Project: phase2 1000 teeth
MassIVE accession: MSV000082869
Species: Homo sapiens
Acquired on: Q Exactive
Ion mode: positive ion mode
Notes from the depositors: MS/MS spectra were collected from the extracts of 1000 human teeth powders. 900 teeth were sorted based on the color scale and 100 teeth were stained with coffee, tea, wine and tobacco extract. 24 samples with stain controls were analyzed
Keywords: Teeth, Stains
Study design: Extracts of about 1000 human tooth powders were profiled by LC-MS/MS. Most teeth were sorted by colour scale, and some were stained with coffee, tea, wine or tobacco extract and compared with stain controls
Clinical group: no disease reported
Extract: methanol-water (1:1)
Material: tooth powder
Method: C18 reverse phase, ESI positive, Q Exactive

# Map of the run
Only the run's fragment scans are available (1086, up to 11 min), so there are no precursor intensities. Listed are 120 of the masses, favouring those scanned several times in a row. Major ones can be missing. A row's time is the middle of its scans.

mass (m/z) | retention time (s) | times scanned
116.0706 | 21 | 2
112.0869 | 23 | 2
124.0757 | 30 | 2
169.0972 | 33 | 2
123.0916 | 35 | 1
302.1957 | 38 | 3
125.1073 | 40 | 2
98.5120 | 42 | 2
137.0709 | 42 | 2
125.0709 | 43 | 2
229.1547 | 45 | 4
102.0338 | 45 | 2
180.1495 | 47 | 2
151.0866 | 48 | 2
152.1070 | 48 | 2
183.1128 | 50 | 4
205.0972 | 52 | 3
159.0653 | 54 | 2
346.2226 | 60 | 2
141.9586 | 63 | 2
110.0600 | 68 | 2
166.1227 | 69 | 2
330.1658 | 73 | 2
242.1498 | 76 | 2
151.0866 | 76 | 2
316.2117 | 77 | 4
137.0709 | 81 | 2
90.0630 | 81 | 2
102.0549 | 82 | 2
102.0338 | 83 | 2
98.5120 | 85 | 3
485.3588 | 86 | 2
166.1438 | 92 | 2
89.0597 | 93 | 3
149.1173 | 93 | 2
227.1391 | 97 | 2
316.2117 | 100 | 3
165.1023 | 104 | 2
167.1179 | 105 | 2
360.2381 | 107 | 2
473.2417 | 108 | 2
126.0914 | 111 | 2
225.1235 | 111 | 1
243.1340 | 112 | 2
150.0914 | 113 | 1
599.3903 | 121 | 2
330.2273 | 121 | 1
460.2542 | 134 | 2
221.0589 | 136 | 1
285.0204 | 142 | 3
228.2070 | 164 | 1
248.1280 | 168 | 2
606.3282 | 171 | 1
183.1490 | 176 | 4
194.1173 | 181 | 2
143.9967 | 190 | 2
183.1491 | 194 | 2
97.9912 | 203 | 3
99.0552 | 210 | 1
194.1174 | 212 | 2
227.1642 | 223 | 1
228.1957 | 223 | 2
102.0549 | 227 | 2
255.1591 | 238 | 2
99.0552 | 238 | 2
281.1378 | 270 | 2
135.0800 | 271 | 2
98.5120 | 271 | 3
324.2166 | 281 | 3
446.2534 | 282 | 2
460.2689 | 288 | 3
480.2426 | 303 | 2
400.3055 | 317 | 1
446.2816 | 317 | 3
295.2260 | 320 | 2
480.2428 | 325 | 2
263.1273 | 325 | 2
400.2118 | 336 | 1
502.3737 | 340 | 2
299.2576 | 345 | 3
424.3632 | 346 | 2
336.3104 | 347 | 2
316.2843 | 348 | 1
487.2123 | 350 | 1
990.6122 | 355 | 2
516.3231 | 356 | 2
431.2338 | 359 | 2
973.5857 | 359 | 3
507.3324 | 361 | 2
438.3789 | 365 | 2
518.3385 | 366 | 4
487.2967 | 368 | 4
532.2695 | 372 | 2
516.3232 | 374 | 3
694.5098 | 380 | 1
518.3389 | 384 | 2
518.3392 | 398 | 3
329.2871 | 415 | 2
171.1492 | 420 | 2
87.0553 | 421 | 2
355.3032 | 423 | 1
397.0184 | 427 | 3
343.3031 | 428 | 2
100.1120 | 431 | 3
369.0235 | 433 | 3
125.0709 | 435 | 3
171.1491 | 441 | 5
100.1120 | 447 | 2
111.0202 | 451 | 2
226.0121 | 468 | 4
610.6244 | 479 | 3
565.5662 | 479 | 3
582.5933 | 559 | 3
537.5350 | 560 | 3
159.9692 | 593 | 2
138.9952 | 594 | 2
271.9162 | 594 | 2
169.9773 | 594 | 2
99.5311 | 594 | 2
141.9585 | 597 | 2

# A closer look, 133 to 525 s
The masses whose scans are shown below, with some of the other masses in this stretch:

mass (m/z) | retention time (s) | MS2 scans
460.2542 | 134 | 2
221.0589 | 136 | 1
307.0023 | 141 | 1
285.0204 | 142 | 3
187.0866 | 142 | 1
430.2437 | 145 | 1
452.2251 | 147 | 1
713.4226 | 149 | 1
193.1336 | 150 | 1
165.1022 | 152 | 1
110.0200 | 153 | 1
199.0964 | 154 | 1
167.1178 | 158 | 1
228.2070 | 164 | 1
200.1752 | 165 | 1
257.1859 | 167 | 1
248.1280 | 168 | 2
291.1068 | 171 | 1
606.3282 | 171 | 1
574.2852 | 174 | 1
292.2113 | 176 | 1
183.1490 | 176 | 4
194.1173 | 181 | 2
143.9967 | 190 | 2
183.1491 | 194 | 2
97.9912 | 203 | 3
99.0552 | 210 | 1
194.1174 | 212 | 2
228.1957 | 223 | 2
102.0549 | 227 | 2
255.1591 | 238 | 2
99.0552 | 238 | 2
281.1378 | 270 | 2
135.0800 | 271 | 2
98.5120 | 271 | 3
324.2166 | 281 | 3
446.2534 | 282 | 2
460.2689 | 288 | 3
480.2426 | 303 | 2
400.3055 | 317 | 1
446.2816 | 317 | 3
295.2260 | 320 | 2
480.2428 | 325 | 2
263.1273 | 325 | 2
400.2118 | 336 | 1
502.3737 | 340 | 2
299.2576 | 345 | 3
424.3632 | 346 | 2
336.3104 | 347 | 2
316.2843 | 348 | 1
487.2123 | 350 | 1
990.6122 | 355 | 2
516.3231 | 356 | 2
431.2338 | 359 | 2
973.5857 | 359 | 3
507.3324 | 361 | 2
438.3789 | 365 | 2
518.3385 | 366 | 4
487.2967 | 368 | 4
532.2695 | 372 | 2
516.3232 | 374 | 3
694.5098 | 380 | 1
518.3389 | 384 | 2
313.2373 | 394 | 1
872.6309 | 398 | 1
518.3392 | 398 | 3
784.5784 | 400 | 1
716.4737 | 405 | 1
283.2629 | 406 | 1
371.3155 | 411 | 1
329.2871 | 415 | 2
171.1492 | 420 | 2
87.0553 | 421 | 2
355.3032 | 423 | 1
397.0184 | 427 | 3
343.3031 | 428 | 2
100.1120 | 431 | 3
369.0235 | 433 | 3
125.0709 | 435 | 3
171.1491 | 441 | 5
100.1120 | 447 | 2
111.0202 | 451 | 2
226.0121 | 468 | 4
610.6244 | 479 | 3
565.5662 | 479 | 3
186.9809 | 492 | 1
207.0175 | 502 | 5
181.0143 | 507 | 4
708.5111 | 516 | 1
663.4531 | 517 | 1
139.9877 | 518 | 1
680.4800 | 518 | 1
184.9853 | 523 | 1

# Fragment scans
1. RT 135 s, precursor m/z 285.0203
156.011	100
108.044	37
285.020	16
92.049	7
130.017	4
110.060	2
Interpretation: Fragments: 156.011 C6H6NO2S+, 130.017 C4H5ClN3+, 110.060 C6H8NO+, 108.044 C6H6NO+, 92.049 C6H6N+. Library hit: Sulfachloropyridazine; C10H9ClN4O2S; [M+H]+; Nc1ccc(S(=O)(=O)Nc2ccc(Cl)nn2)cc1.

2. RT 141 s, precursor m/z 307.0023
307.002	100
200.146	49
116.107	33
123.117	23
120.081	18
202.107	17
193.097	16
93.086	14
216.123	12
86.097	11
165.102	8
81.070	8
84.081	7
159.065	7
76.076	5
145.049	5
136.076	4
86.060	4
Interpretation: Elutes with scan 1, and the two masses fit one molecule, C10H9ClN4O2S, as [M+H]+ there and [M+Na]+ here. So this ion is probably C10H9ClN4NaO2S+.

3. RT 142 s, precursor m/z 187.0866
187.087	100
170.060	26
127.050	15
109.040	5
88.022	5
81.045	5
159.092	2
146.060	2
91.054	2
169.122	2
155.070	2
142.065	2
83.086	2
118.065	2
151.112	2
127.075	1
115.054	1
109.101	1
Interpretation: Assigned product ions: 170.060 C11H8NO+, 159.092 C10H11N2+, 109.040 C5H5N2O+, 81.045 C4H5N2+. Likely formula C11H10N2O ([M+H]+, ion C11H11N2O+). (p = 0.85)

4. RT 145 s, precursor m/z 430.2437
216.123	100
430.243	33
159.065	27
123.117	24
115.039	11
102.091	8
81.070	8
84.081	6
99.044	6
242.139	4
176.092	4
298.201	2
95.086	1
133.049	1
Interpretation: Fragment formulas: 216.123 C10H18NO4+, 159.065 C7H11O4+, 123.117 C9H15+. [M+H]+ of C21H35NO8, probably COC(=O)CCC(=O)OCCN1C(C)(C)CC(OC(=O)CCC(=O)OC)CC1(C)C. (p = 0.78).
Ranked candidates for C21H35NO8 [M+H]+: COC(=O)CCC(=O)OCCN1C(C)(C)CC(OC(=O)CCC(=O)OC)CC1(C)C, p=0.78; something else, p=0.22

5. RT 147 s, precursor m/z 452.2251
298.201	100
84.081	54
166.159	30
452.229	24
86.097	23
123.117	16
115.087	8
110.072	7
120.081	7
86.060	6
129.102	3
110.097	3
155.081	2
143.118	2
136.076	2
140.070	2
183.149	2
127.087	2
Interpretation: Appears at about the same time as scan 4, and the two masses fit one molecule, C21H35NO8, as [M+H]+ there and [M+Na]+ here. That would make the ion C21H35NNaO8+.
Ranked candidates for C21H35NO8 [M+Na]+: COC(=O)CCC(=O)OCCN1C(C)(C)CC(OC(=O)CCC(=O)OC)CC1(C)C, p=0.52; something else, p=0.48

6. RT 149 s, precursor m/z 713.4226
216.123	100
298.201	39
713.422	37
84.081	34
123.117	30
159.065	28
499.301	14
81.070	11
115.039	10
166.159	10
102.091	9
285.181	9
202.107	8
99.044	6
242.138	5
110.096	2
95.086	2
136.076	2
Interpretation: Fragments: 499.301 C25H43N2O8+, 298.201 C16H28NO4+, 216.123 C10H18NO4+, 159.065 C7H11O4+, 123.117 C9H15+, 84.081 C5H10N+. Best ion formula, uncertain: C36H61N2O12+. (p = 0.67)

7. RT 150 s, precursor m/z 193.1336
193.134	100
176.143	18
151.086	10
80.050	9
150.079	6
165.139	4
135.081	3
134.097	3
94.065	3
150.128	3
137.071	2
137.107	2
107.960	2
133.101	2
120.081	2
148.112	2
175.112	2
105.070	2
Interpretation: Assigned product ions: 165.139 C10H17N2+, 151.086 C8H11N2O+, 135.081 C9H11O+, 80.050 C5H6N+. Likely formula C11H16N2O ([M+H]+, ion C11H17N2O+). (p = 0.82).
Ranked candidates for C11H16N2O [M+H]+: Le-pyrrolopyrazine B, CC(C)Cc1ncc2n(c1=O)CCC2, p=0.19; 3-propan-2-yl-3,4,6,7-tetrahydro-1H-quinoxalin-2-one, CC(C)C1NC2=CCCC=C2NC1=O, p=0.03; something else, p=0.78

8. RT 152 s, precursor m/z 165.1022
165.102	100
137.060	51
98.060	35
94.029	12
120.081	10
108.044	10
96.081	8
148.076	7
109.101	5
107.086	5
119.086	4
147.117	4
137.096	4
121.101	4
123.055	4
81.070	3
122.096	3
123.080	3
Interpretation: Peaks explained: 98.060 C5H8NO+, 94.029 C5H4NO+. Ion formula C9H13N2O+; adduct and structure open. (p = 0.93)

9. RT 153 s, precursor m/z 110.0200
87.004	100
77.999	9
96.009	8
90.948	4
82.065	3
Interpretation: Likely inorganic or metal-containing ion. A better scan would help confirm this. (p = 0.90)

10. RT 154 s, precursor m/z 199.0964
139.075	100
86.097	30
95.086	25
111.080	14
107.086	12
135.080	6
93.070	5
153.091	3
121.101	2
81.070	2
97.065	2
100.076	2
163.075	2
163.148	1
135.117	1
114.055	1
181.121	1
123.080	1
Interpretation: Neutral losses: C2H4O2 to 139.075. Low-mass fragments fit 135.080 C9H11O+, 111.080 C7H11O+, 107.086 C8H11+, 95.086 C7H11+.

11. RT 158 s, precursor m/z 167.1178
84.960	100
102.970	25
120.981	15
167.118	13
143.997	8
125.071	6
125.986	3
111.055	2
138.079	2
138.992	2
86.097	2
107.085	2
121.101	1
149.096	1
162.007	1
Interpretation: Best ion formula, uncertain: C9H15N2O+. A better scan would help confirm this. Much of the strong signal is not assigned to this ion.

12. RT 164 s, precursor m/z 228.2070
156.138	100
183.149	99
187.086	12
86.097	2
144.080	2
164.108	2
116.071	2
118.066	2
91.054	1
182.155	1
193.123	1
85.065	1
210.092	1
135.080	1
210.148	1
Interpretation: Fragments: 183.149 C10H19N2O+, 156.138 C9H18NO+. Best ion formula, uncertain: C12H26N3O+. (p = 0.85)

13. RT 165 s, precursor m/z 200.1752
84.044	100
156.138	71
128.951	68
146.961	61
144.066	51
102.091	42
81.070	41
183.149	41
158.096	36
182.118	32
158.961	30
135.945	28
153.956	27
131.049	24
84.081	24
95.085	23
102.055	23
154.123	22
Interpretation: Assigned ions: 156.138 C9H18NO+, 102.091 C5H12NO+, 84.044 C4H6NO+, 81.070 C6H9+. Ion formula C10H22N3O+; adduct and structure open.

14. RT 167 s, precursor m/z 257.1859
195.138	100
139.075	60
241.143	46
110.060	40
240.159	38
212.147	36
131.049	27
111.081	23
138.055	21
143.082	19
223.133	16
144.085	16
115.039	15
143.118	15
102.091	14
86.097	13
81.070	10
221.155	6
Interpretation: Assigned ions: 240.159 C13H22NO3+, 195.138 C12H19O2+, 139.075 C8H11O2+, 110.060 C6H8NO+. Best ion formula, uncertain: C13H25N2O3+. (p = 0.81)

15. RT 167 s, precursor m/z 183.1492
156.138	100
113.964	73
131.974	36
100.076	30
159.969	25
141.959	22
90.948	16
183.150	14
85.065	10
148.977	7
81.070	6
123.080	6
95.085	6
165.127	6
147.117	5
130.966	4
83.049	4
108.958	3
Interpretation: Best ion formula, uncertain: C10H19N2O+. A better scan would help confirm this. Much of the strong signal is not assigned to this ion.

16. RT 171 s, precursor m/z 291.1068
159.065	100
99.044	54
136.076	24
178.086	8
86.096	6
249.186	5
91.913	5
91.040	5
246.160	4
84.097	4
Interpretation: Best ion formula, uncertain: C12H19O8+. A better scan would help confirm this. (p = 0.81)

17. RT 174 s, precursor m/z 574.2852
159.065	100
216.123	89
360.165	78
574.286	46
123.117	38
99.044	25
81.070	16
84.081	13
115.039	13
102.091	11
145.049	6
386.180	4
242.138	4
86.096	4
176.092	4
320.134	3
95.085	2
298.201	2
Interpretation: Assigned ions: 360.165 C16H26NO8+, 216.123 C10H18NO4+, 159.065 C7H11O4+, 123.117 C9H15+, 99.044 C5H7O2+, 81.070 C6H9+. Best ion formula, uncertain: C27H44NO12+. (p = 0.78)

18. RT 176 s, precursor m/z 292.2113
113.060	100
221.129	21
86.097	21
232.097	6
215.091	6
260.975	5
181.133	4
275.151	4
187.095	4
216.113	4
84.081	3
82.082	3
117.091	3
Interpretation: Ion formula C14H30NO5+; adduct and structure open. A better scan would help confirm this. (p = 0.97)

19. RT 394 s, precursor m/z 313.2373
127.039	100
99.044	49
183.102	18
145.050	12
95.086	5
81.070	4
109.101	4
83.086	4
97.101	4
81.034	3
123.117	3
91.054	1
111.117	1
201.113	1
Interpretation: Fragments: 183.102 C10H15O3+, 127.039 C6H7O3+, 99.044 C5H7O2+. Likely formula C18H32O4 ([M+H]+, ion C18H33O4+). (p = 0.93)

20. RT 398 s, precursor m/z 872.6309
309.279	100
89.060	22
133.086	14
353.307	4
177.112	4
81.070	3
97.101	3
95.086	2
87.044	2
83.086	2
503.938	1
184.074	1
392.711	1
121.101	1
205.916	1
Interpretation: Fragment formulas: 309.279 C20H37O2+, 133.086 C6H13O3+, 89.060 C4H9O2+. Likely formula C44H86O15 ([M+NH4]+, ion C44H90NO15+). (p = 0.93).
Ranked candidates for C44H86O15 [M+NH4]+: CCCCCCCCC=CCCCCCCCC(=O)OCCOCCOCCOCCOCCOCCOCCOCCOCCOCCOCCOCCOCCO (in silico), p=0.20; something else, p=0.80

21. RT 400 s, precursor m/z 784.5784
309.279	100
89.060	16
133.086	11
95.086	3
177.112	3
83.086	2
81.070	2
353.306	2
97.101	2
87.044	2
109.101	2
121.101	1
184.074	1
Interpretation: Assigned product ions: 309.279 C20H37O2+, 89.060 C4H9O2+. Likely formula C40H78O13 ([M+NH4]+, ion C40H82NO13+). (p = 0.98).
Ranked candidates for C40H78O13 [M+NH4]+: CCCCCCCCC=CCCCCCCCC(=O)OCCOCCOCCOCCOCCOCCOCCOCCOCCOCCOCCO (in silico), p=0.20; something else, p=0.80

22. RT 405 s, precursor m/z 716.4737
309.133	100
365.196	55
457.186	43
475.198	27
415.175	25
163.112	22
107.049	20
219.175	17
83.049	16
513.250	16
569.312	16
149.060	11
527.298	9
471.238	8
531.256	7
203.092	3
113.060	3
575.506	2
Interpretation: Assigned ions: 475.198 C25H31O9+, 365.196 C20H29O6+, 309.133 C16H21O6+. Likely formula C41H62O9 ([M+NH4]+, ion C41H66NO9+). (p = 0.91).
Ranked candidates for C41H62O9 [M+NH4]+: CC(=O)OCC(CO)(COC(=O)CCc1cc(C(C)(C)C)c(O)c(C(C)(C)C)c1)COC(=O)CCc1cc(C(C)(C)C)c(O)c(C(C)(C)C)c1 (in silico), p=0.18; something else, p=0.82

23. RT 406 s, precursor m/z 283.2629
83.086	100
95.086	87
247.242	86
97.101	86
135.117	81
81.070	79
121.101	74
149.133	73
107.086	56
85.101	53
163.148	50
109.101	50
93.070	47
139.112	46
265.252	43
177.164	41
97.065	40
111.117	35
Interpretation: Fragment formulas: 247.242 C18H31+, 135.117 C10H15+, 97.101 C7H13+, 95.086 C7H11+, 83.086 C6H11+, 81.070 C6H9+. Ion formula C18H35O2+; adduct and structure open. (p = 1.00)

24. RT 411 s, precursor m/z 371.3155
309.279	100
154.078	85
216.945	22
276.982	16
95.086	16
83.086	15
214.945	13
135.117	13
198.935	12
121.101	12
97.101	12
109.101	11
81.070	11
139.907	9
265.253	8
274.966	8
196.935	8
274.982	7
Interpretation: Fragments: 309.279 C20H37O2+, 95.086 C7H11+, 83.086 C6H11+. Likely formula C22H42O4 ([M+H]+, ion C22H43O4+). (p = 0.98). Likely class: Fatty Acyls.
Ranked candidates for C22H42O4 [M+H]+: 2-(2-hydroxyethoxy)ethyl (Z)-octadec-9-enoate, CCCCCCCCC=CCCCCCCCC(=O)OCCOCCO, p=0.46; something else, p=0.54

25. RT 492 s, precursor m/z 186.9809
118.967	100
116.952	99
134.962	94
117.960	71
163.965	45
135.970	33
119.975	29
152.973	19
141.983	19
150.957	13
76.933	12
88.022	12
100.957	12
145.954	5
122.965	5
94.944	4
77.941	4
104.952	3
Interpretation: Likely inorganic or metal-containing ion. (p = 0.80)

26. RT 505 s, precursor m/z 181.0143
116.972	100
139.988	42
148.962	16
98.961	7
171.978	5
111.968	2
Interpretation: Likely inorganic or metal-containing ion. (p = 0.80)

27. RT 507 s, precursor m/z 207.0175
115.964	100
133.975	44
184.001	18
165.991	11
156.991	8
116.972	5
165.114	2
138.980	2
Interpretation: Likely inorganic or metal-containing ion. A better scan would help confirm this. (p = 0.78)

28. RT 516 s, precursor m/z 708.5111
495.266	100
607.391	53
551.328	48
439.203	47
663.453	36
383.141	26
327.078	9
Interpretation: Best ion formula, uncertain: C45H71ClNO3+. A better scan would help confirm this. (p = 0.76)

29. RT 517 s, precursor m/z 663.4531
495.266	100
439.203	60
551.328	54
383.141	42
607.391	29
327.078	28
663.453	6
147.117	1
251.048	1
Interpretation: Fragment formulas: 551.328 C34H48O4P+, 495.266 C30H40O4P+, 439.203 C26H32O4P+, 383.141 C22H24O4P+. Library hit: Tris(2,4-di-tert-butylphenyl)phosphate; C42H63O4P; [M+H]+; CC(C)(C)c1ccc(OP(=O)(Oc2ccc(C(C)(C)C)cc2C(C)(C)C)Oc2ccc(C(C)(C)C)cc2C(C)(C)C)c(C(C)(C)C)c1. Belongs to Organic acids and derivatives > Organic phosphoric acids and derivatives.

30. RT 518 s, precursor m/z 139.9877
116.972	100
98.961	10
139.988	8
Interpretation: Likely inorganic or metal-containing ion. (p = 0.80)

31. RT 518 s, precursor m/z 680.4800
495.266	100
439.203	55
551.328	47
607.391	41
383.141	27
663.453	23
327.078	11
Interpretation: Comes out with scan 29, and together they fit one molecule, C42H63O4P, as [M+H]+ there and [M+NH4]+ here. Assigned ions: 551.328 C34H48O4P+, 495.266 C30H40O4P+, 439.203 C26H32O4P+. [M+NH4]+ of C42H63O4P, probably Tris(2,4-di-tert-butylphenyl)phosphate, CC(C)(C)c1ccc(OP(=O)(Oc2ccc(C(C)(C)C)cc2C(C)(C)C)Oc2ccc(C(C)(C)C)cc2C(C)(C)C)c(C(C)(C)C)c1. (p = 0.84). Likely class: Organic phosphoric acids and derivatives.
Ranked candidates for C42H63O4P [M+NH4]+: Tris(2,4-di-tert-butylphenyl)phosphate, CC(C)(C)c1ccc(OP(=O)(Oc2ccc(C(C)(C)C)cc2C(C)(C)C)Oc2ccc(C(C)(C)C)cc2C(C)(C)C)c(C(C)(C)C)c1, p=0.84; something else, p=0.16

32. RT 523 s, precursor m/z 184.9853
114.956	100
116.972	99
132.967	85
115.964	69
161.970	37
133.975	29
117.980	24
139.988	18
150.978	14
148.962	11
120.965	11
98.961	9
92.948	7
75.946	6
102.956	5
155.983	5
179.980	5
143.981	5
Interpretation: Likely inorganic or metal-containing ion. (p = 0.80)

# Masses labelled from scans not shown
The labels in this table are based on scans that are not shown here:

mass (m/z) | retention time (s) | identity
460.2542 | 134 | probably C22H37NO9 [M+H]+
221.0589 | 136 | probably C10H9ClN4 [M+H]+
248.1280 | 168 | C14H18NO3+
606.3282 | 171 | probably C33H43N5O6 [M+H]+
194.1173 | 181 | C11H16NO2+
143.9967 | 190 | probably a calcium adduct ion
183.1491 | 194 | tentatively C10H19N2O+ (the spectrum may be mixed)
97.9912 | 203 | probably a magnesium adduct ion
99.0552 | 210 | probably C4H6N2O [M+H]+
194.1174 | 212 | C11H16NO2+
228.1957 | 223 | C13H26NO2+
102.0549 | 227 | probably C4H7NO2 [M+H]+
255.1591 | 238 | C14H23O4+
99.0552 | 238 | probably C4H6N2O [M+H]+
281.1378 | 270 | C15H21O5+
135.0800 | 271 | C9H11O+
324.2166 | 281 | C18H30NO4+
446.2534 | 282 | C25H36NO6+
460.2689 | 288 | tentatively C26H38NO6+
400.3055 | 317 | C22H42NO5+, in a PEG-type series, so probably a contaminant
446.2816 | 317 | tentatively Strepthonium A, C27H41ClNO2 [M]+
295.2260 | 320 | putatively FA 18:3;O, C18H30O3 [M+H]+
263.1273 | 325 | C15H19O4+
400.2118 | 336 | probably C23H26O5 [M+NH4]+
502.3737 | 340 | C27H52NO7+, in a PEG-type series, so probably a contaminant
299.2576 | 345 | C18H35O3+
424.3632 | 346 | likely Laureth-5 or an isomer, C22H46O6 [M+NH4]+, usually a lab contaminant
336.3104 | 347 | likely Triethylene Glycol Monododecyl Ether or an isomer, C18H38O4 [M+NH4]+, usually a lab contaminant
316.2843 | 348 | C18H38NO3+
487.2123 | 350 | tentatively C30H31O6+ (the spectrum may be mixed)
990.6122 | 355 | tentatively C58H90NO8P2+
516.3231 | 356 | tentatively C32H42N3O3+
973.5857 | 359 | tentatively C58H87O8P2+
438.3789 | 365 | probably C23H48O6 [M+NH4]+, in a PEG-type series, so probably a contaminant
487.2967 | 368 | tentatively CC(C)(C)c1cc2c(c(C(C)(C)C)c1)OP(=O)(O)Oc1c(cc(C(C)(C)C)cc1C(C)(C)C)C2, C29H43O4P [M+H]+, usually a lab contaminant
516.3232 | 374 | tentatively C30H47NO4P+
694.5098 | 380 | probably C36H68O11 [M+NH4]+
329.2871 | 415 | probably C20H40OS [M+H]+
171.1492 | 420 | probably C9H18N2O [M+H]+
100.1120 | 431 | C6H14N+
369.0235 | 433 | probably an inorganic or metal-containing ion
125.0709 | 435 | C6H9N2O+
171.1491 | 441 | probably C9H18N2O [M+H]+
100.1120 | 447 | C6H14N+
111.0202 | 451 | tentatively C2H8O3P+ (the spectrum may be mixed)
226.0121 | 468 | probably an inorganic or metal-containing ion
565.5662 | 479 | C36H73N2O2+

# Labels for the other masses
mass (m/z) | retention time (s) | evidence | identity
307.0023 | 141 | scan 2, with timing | probably [M+Na]+ of the molecule that gives 285.0204 (putatively Sulfachloropyridazine), often an added standard
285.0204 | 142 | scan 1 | putatively Sulfachloropyridazine, C10H9ClN4O2S [M+H]+, often an added standard
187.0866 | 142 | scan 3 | probably C11H10N2O [M+H]+
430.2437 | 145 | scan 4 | likely COC(=O)CCC(=O)OCCN1C(C)(C)CC(OC(=O)CCC(=O)OC)CC1(C)C, C21H35NO8 [M+H]+, usually a lab contaminant
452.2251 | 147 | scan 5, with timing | probably [M+Na]+ of the molecule that gives 430.2437 (C21H35NO8), usually a lab contaminant
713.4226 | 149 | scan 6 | tentatively C36H61N2O12+
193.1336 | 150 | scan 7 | probably C11H16N2O [M+H]+
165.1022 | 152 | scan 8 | C9H13N2O+
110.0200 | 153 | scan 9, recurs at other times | probably an inorganic or metal-containing ion (perhaps background, or a peak's tail)
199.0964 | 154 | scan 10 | unknown
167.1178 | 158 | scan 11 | tentatively C9H15N2O+ (the spectrum may be mixed)
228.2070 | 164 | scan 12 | tentatively C12H26N3O+
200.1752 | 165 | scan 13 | probably C10H22N3O+
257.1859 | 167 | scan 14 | tentatively C13H25N2O3+
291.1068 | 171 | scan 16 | tentatively C12H19O8+
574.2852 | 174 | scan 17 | tentatively C27H44NO12+
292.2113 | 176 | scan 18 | probably C14H30NO5+
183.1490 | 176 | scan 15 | tentatively C10H19N2O+ (the spectrum may be mixed)
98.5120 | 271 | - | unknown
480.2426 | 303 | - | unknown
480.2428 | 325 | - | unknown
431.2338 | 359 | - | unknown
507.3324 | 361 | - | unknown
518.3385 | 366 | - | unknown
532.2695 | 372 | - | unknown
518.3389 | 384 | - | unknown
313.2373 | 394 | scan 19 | probably C18H32O4 [M+H]+
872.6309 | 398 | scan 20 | probably C44H86O15 [M+NH4]+
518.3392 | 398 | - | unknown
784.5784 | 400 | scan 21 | probably C40H78O13 [M+NH4]+
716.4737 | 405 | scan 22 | probably C41H62O9 [M+NH4]+
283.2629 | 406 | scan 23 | C18H35O2+
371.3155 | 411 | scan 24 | probably C22H42O4 [M+H]+
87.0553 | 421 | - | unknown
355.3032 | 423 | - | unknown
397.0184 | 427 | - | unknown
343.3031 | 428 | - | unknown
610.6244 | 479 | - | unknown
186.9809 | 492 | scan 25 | probably an inorganic or metal-containing ion
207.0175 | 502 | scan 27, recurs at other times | probably an inorganic or metal-containing ion (perhaps background, or a peak's tail)
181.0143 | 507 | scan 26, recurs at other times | probably an inorganic or metal-containing ion (perhaps background, or a peak's tail)
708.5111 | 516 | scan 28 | tentatively C45H71ClNO3+
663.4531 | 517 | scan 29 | putatively Tris(2,4-di-tert-butylphenyl)phosphate, C42H63O4P [M+H]+, usually a lab contaminant
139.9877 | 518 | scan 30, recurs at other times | probably an inorganic or metal-containing ion (perhaps background, or a peak's tail)
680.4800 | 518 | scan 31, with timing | probably [M+NH4]+ of the molecule that gives 663.4531 (putatively Tris(2,4-di-tert-butylphenyl)phosphate), usually a lab contaminant
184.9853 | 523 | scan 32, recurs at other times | probably an inorganic or metal-containing ion (perhaps background, or a peak's tail)

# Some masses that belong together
- At 142 s, 2 masses probably come from one molecule, putatively Sulfachloropyridazine (C10H9ClN4O2S), often an added standard: 285.0204 [M+H]+ and 307.0023 [M+Na]+.
- At 145 s, 2 masses probably come from one molecule, likely COC(=O)CCC(=O)OCCN1C(C)(C)CC(OC(=O)CCC(=O)OC)CC1(C)C (C21H35NO8), usually a lab contaminant: 430.2437 [M+H]+ and 452.2251 [M+Na]+.
- At 517 s, 2 masses probably come from one molecule, putatively Tris(2,4-di-tert-butylphenyl)phosphate (C42H63O4P), usually a lab contaminant: 663.4531 [M+H]+ and 680.4800 [M+NH4]+.